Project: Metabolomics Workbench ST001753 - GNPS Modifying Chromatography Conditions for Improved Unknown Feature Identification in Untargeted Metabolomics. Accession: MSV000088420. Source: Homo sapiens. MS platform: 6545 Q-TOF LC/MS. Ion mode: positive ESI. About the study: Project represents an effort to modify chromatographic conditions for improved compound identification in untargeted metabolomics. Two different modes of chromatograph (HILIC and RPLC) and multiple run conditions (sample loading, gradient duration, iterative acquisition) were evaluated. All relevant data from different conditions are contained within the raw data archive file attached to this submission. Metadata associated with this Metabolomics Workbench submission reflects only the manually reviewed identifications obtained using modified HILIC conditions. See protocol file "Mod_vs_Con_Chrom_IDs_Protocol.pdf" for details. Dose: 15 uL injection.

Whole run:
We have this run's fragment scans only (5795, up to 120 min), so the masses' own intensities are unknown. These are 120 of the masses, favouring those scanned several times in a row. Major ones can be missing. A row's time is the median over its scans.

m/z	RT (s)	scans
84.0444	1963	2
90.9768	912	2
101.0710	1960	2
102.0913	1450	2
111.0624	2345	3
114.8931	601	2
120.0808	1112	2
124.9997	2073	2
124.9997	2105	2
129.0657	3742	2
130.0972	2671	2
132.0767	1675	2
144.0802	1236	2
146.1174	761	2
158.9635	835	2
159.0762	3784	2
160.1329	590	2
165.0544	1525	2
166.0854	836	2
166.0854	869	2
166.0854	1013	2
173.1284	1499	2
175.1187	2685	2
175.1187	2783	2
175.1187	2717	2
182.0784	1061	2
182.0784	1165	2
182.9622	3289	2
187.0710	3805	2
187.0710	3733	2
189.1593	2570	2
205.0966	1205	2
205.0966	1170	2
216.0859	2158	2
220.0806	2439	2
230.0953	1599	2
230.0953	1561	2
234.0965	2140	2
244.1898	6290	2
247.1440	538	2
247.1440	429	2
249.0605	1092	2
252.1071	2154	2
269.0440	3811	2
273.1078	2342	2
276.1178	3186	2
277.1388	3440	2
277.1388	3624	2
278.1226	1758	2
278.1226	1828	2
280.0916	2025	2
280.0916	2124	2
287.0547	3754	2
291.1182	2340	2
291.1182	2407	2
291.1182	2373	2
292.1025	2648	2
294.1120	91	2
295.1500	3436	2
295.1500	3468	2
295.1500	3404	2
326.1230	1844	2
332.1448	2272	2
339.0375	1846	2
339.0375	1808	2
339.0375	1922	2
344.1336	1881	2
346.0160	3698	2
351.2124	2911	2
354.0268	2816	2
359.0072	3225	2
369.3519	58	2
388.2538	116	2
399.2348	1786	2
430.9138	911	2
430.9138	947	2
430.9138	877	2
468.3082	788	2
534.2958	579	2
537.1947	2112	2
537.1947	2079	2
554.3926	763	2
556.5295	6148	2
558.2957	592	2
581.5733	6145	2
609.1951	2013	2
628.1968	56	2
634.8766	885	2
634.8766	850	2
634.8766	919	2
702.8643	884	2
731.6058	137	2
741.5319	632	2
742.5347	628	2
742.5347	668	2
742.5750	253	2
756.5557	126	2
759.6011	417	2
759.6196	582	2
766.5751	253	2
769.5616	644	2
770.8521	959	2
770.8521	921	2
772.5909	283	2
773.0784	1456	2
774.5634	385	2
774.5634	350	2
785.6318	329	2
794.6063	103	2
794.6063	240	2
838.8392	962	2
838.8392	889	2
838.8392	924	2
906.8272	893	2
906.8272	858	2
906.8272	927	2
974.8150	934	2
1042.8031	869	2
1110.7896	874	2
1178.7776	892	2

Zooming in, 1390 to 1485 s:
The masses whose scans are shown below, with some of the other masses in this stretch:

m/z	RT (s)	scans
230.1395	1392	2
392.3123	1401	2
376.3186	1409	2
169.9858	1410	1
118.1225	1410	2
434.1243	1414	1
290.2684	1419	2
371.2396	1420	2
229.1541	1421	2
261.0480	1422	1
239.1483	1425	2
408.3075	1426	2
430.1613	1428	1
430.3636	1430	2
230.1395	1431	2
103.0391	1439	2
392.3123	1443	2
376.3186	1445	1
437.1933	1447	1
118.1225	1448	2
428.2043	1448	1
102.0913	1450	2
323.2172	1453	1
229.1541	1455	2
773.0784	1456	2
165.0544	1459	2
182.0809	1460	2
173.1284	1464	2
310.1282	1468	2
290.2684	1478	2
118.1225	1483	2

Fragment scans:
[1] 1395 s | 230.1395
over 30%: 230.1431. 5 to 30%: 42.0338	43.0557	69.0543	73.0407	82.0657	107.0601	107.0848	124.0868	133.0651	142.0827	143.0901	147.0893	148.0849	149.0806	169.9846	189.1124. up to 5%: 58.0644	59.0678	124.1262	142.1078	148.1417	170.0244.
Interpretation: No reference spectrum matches. No confident formula. Fragments with one fitting formula: 107.0848 C8H11+, 107.0601 C6H7N2+, 82.0657 C5H8N+, 58.0644 C3H8N+, 42.0338 C2H4N+.

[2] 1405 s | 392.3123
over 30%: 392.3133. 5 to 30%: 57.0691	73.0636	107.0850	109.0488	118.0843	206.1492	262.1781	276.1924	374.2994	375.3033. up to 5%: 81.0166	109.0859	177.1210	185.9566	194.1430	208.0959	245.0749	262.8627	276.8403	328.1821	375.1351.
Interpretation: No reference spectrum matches. Candidate ion formulas, none certain: C19H42N3O5+ 0.53. If right, neutral C19H41N3O5, [M+H]+. If C19H42N3O5+: assigned ions: 374.2994 C19H40N3O4+, 276.1924 C12H26N3O4+, 208.0959 C11H14NO3+, 206.1492 C8H20N3O3+, 109.0488 C3H9O4+, 107.0850 C8H11+, 57.0691 C4H9+.

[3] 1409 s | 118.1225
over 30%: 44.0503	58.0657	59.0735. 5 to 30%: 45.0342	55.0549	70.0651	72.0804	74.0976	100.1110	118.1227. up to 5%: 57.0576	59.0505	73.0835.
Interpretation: [M+H]+ of C6H15NO, probably N,N-Diethylethanolamine, CCN(CC)CCO.
Structure candidates for C6H15NO [M+H]+, most likely first:
N,N-Diethylethanolamine, CCN(CC)CCO: 0.79
other: 0.21
Fragment ions:
118.1227 C6H16NO+ (precursor)
100.1110 C6H14N+ (H2O lost)
72.0804 C4H10N+ (C2H6O lost)
70.0651 C4H8N+
58.0657 C3H8N+ (C3H8O lost)
55.0549 C4H7+
45.0342 C2H5O+ (C4H11N lost)
44.0503 C2H6N+ (C4H10O lost)

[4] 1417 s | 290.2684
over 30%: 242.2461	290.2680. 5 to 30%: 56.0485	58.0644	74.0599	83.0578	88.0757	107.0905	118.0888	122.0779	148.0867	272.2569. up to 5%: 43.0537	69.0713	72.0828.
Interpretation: [M+H]+ of C16H35NO3; a weak lead is N,N-bis(2-hydroxyethyl)dodecan-1-amine oxide, CCCCCCCCCCCC[N+]([O-])(CCO)CCO or something close to it. Class: Organonitrogen compounds.
Fragment ions:
290.2680 C16H36NO3+ (precursor)
272.2569 C16H34NO2+ (H2O lost)
242.2461 C15H32NO+ (CH4O2 lost)
88.0757 C4H10NO+
74.0599 C3H8NO+
58.0644 C3H8N+
56.0485 C3H6N+

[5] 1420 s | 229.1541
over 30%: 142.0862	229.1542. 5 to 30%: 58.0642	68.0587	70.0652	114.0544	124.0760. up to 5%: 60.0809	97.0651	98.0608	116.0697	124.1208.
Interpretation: Tentatively Tmap, CC(C(=O)N1CCCC1C(=O)[O-])[N+](C)(C)C (C11H21N2O3, [M]+).
Structure candidates for C11H20N2O3 [M]+, most likely first:
Tmap, CC(C(=O)N1CCCC1C(=O)[O-])[N+](C)(C)C: 0.69
other: 0.31
Fragment ions:
229.1542 C11H21N2O3+ (precursor)
142.0862 C7H12NO2+ (C4H9NO lost)
124.0760 C7H10NO+
116.0697 C5H10NO2+
114.0544 C5H8NO2+
98.0608 C5H8NO+
97.0651 C6H9O+
70.0652 C4H8N+
60.0809 C3H10N+
58.0642 C3H8N+

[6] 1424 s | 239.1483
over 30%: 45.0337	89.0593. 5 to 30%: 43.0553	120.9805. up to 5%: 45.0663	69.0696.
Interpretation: [M+H]+ of C10H22O6, probably pentaethylene glycol, OCCOCCOCCOCCOCCO. Class: Organooxygen compounds.
Structure candidates for C10H22O6 [M+H]+, most likely first:
pentaethylene glycol, OCCOCCOCCOCCOCCO: 0.76
other: 0.24
Fragment ions:
89.0593 C4H9O2+
45.0337 C2H5O+
43.0553 C3H7+

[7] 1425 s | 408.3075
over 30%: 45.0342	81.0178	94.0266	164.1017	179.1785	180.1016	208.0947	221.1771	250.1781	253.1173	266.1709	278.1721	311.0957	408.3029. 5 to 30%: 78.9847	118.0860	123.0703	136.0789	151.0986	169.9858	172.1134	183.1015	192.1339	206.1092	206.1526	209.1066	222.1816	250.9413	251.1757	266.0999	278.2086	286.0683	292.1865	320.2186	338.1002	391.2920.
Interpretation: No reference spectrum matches. No confident formula. Fragments with one fitting formula: 118.0860 C5H12NO2+, 45.0342 C2H5O+.

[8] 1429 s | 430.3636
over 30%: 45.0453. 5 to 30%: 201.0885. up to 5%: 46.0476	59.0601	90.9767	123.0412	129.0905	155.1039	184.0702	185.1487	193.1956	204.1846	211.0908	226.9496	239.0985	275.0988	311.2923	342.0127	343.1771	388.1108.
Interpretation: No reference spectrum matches. Candidate ion formulas, none certain: C23H48N3O4+ 0.12.

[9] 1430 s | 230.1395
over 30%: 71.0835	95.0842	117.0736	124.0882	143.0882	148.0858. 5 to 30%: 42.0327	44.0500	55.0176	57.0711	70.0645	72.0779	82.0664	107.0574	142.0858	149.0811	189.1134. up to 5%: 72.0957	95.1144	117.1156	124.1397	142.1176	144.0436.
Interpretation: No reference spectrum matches. No confident formula. Fragments with one fitting formula: 70.0645 C4H8N+, 55.0176 C3H3O+, 44.0500 C2H6N+, 42.0327 C2H4N+.

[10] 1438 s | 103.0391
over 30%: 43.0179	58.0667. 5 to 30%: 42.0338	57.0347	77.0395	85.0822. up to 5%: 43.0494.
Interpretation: Tentatively Acetoacetic acid, CC(=O)CC(=O)O (C4H6O3, [M+H]+). This scan alone may not settle the call.
Structure candidates for C4H6O3 [M+H]+, most likely first:
Acetoacetic acid, CC(=O)CC(=O)O: 0.57
other: 0.43
Fragment ions:
43.0179 C2H3O+ (C2H4O2 lost)

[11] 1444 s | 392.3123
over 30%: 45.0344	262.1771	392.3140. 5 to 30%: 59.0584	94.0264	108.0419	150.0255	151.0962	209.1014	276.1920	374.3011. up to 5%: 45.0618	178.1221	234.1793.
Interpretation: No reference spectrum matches. No confident formula. Losses from the precursor: H2O to 374.3011. Fragments with one fitting formula: 45.0344 C2H5O+.

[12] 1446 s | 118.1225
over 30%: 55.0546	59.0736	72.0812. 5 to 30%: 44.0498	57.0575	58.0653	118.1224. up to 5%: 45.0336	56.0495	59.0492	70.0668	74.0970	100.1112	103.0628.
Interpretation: [M+H]+ of C6H15NO, probably N,N-Diethylethanolamine, CCN(CC)CCO. Class: Organonitrogen compounds.
Structure candidates for C6H15NO [M+H]+, most likely first:
N,N-Diethylethanolamine, CCN(CC)CCO: 0.76
other: 0.24
Fragment ions:
118.1224 C6H16NO+ (precursor)
72.0812 C4H10N+ (C2H6O lost)
58.0653 C3H8N+ (C3H8O lost)
55.0546 C4H7+
44.0498 C2H6N+ (C4H10O lost)

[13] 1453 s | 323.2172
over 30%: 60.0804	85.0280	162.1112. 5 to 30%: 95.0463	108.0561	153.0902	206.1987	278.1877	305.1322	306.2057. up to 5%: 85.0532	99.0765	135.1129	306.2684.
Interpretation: The ion at 162.1112 would be the monomer if this is a proton-bound dimer. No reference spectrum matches. No confident formula. Fragments with one fitting formula: 85.0280 C4H5O2+, 60.0804 C3H10N+.

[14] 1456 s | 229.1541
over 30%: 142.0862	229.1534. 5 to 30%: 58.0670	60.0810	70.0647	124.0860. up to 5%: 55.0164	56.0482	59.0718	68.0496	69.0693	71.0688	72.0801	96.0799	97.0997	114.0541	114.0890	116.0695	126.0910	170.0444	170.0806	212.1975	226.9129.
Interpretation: Tentatively Tmap, CC(C(=O)N1CCCC1C(=O)[O-])[N+](C)(C)C (C11H21N2O3, [M]+). Class: Carboxylic acids and derivatives.
Structure candidates for C11H20N2O3 [M]+, most likely first:
Tmap, CC(C(=O)N1CCCC1C(=O)[O-])[N+](C)(C)C: 0.68
other: 0.32
Fragment ions:
229.1534 C11H21N2O3+ (precursor)
170.0806 C8H12NO3+ (C3H9N lost)
142.0862 C7H12NO2+ (C4H9NO lost)
126.0910 C7H12NO+
116.0695 C5H10NO2+
114.0541 C5H8NO2+
96.0799 C6H10N+
70.0647 C4H8N+
69.0693 C5H9+
68.0496 C4H6N+
60.0810 C3H10N+

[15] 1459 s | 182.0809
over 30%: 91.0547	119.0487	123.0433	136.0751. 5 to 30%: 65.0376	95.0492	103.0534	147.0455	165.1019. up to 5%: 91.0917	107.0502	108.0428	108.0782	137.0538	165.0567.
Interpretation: Neutral formula C9H11NO3 ([M+H]+); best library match Tyrosine, SMILES NC(Cc1ccc(O)cc1)C(=O)O. (Organic acids and derivatives > Carboxylic acids and derivatives).
Fragment ions:
136.0751 C8H10NO+ tyrosine immonium
123.0433 C7H7O2+ (C2H5NO lost)
119.0487 C8H7O+ (CH5NO2 lost)
103.0534 C8H7+ (CH5NO3 lost)
95.0492 C6H7O+ (C3H5NO2 lost)
91.0547 C7H7+ benzyl/tropylium

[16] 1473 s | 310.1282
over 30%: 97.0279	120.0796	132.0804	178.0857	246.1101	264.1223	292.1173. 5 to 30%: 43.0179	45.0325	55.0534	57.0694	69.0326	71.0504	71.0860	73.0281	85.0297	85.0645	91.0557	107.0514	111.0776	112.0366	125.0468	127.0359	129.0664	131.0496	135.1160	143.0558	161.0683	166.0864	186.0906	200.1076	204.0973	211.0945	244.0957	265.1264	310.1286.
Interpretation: Ion formula C15H20NO6+; adduct and structure open.
Fragment ions:
310.1286 C15H20NO6+ (precursor)
292.1173 C15H18NO5+ (H2O lost)
264.1223 C14H18NO4+ (CH2O2 lost)
244.0957 C14H14NO3+
200.1076 C13H14NO+
186.0906 C12H12NO+
178.0857 C10H12NO2+
166.0864 C9H12NO2+
135.1160 C10H15+
132.0804 C9H10N+
131.0496 C9H7O+
120.0796 C8H10N+
97.0279 C5H5O2+
85.0645 C5H9O+
73.0281 C3H5O2+
71.0860 C5H11+
69.0326 C4H5O+
57.0694 C4H9+
55.0534 C4H7+
45.0325 C2H5O+
43.0179 C2H3O+

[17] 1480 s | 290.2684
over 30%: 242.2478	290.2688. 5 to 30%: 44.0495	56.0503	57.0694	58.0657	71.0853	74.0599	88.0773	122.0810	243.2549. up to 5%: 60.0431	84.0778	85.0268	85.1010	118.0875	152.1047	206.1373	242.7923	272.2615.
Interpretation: [M+H]+ of C16H35NO3; a weak lead is N,N-bis(2-hydroxyethyl)dodecan-1-amine oxide, CCCCCCCCCCCC[N+]([O-])(CCO)CCO or something close to it.
Structure candidates for C16H35NO3 [M+H]+, most likely first:
N,N-bis(2-hydroxyethyl)dodecan-1-amine oxide, CCCCCCCCCCCC[N+]([O-])(CCO)CCO: 0.31
other: 0.69
Fragment ions:
290.2688 C16H36NO3+ (precursor)
242.2478 C15H32NO+ (CH4O2 lost)
122.0810 C4H12NO3+
85.1010 C6H13+
74.0599 C3H8NO+
71.0853 C5H11+
58.0657 C3H8N+
57.0694 C4H9+
56.0503 C3H6N+
44.0495 C2H6N+

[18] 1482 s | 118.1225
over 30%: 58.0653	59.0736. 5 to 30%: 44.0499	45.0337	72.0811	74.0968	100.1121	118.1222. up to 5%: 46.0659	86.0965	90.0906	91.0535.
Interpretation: [M+H]+ of C6H15NO, probably N,N-Diethylethanolamine, CCN(CC)CCO. Class: Organonitrogen compounds.
Structure candidates for C6H15NO [M+H]+, most likely first:
N,N-Diethylethanolamine, CCN(CC)CCO: 0.80
other: 0.20
Fragment ions:
118.1222 C6H16NO+ (precursor)
100.1121 C6H14N+ (H2O lost)
74.0968 C4H12N+ (C2H4O lost)
72.0811 C4H10N+ (C2H6O lost)
58.0653 C3H8N+ (C3H8O lost)
46.0659 C2H8N+ (C4H8O lost)
45.0337 C2H5O+ (C4H11N lost)
44.0499 C2H6N+ (C4H10O lost)

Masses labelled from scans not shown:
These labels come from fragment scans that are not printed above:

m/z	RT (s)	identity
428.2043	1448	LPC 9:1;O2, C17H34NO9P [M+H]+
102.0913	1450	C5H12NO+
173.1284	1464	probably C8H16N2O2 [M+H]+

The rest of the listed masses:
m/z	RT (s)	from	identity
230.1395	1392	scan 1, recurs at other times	no label (perhaps background, or a peak's tail)
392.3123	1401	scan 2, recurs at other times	no label (perhaps background, or a peak's tail)
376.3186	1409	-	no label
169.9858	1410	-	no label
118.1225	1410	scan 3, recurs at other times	likely N,N-Diethylethanolamine, C6H15NO [M+H]+, usually a lab contaminant (perhaps background, or a peak's tail)
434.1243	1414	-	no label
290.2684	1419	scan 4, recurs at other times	tentatively N,N-bis(2-hydroxyethyl)dodecan-1-amine oxide or an isomer, C16H35NO3 [M+H]+, usually a lab contaminant (perhaps background, or a peak's tail)
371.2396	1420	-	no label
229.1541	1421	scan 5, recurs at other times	tentatively Tmap, C11H21N2O3 [M]+ (perhaps background, or a peak's tail)
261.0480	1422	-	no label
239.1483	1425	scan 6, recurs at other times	likely pentaethylene glycol, C10H22O6 [M+H]+, usually a lab contaminant (perhaps background, or a peak's tail)
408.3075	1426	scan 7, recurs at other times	no label (perhaps background, or a peak's tail)
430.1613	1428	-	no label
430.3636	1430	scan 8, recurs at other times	no label (perhaps background, or a peak's tail)
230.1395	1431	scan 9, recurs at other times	no label (perhaps background, or a peak's tail)
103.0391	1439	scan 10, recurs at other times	tentatively Acetoacetic acid, C4H6O3 [M+H]+ (perhaps background, or a peak's tail)
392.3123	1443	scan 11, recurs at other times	no label (perhaps background, or a peak's tail)
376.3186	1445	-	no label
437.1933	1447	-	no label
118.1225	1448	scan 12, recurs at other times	likely N,N-Diethylethanolamine, C6H15NO [M+H]+, usually a lab contaminant (perhaps background, or a peak's tail)
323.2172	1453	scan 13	no label
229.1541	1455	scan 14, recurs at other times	tentatively Tmap, C11H21N2O3 [M]+ (perhaps background, or a peak's tail)
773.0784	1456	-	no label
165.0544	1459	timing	probably [M+H-NH3]+ of the molecule that gives 182.0809 (putatively Tyrosine)
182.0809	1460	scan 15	putatively Tyrosine, C9H11NO3 [M+H]+
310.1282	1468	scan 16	C15H20NO6+
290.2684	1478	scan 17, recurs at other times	tentatively N,N-bis(2-hydroxyethyl)dodecan-1-amine oxide or an isomer, C16H35NO3 [M+H]+, usually a lab contaminant (perhaps background, or a peak's tail)
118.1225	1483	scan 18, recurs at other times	likely N,N-Diethylethanolamine, C6H15NO [M+H]+, usually a lab contaminant (perhaps background, or a peak's tail)

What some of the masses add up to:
- At 1460 s, 2 masses probably come from one molecule, putatively Tyrosine (C9H11NO3): 182.0809 [M+H]+ and 165.0544 [M+H-NH3]+.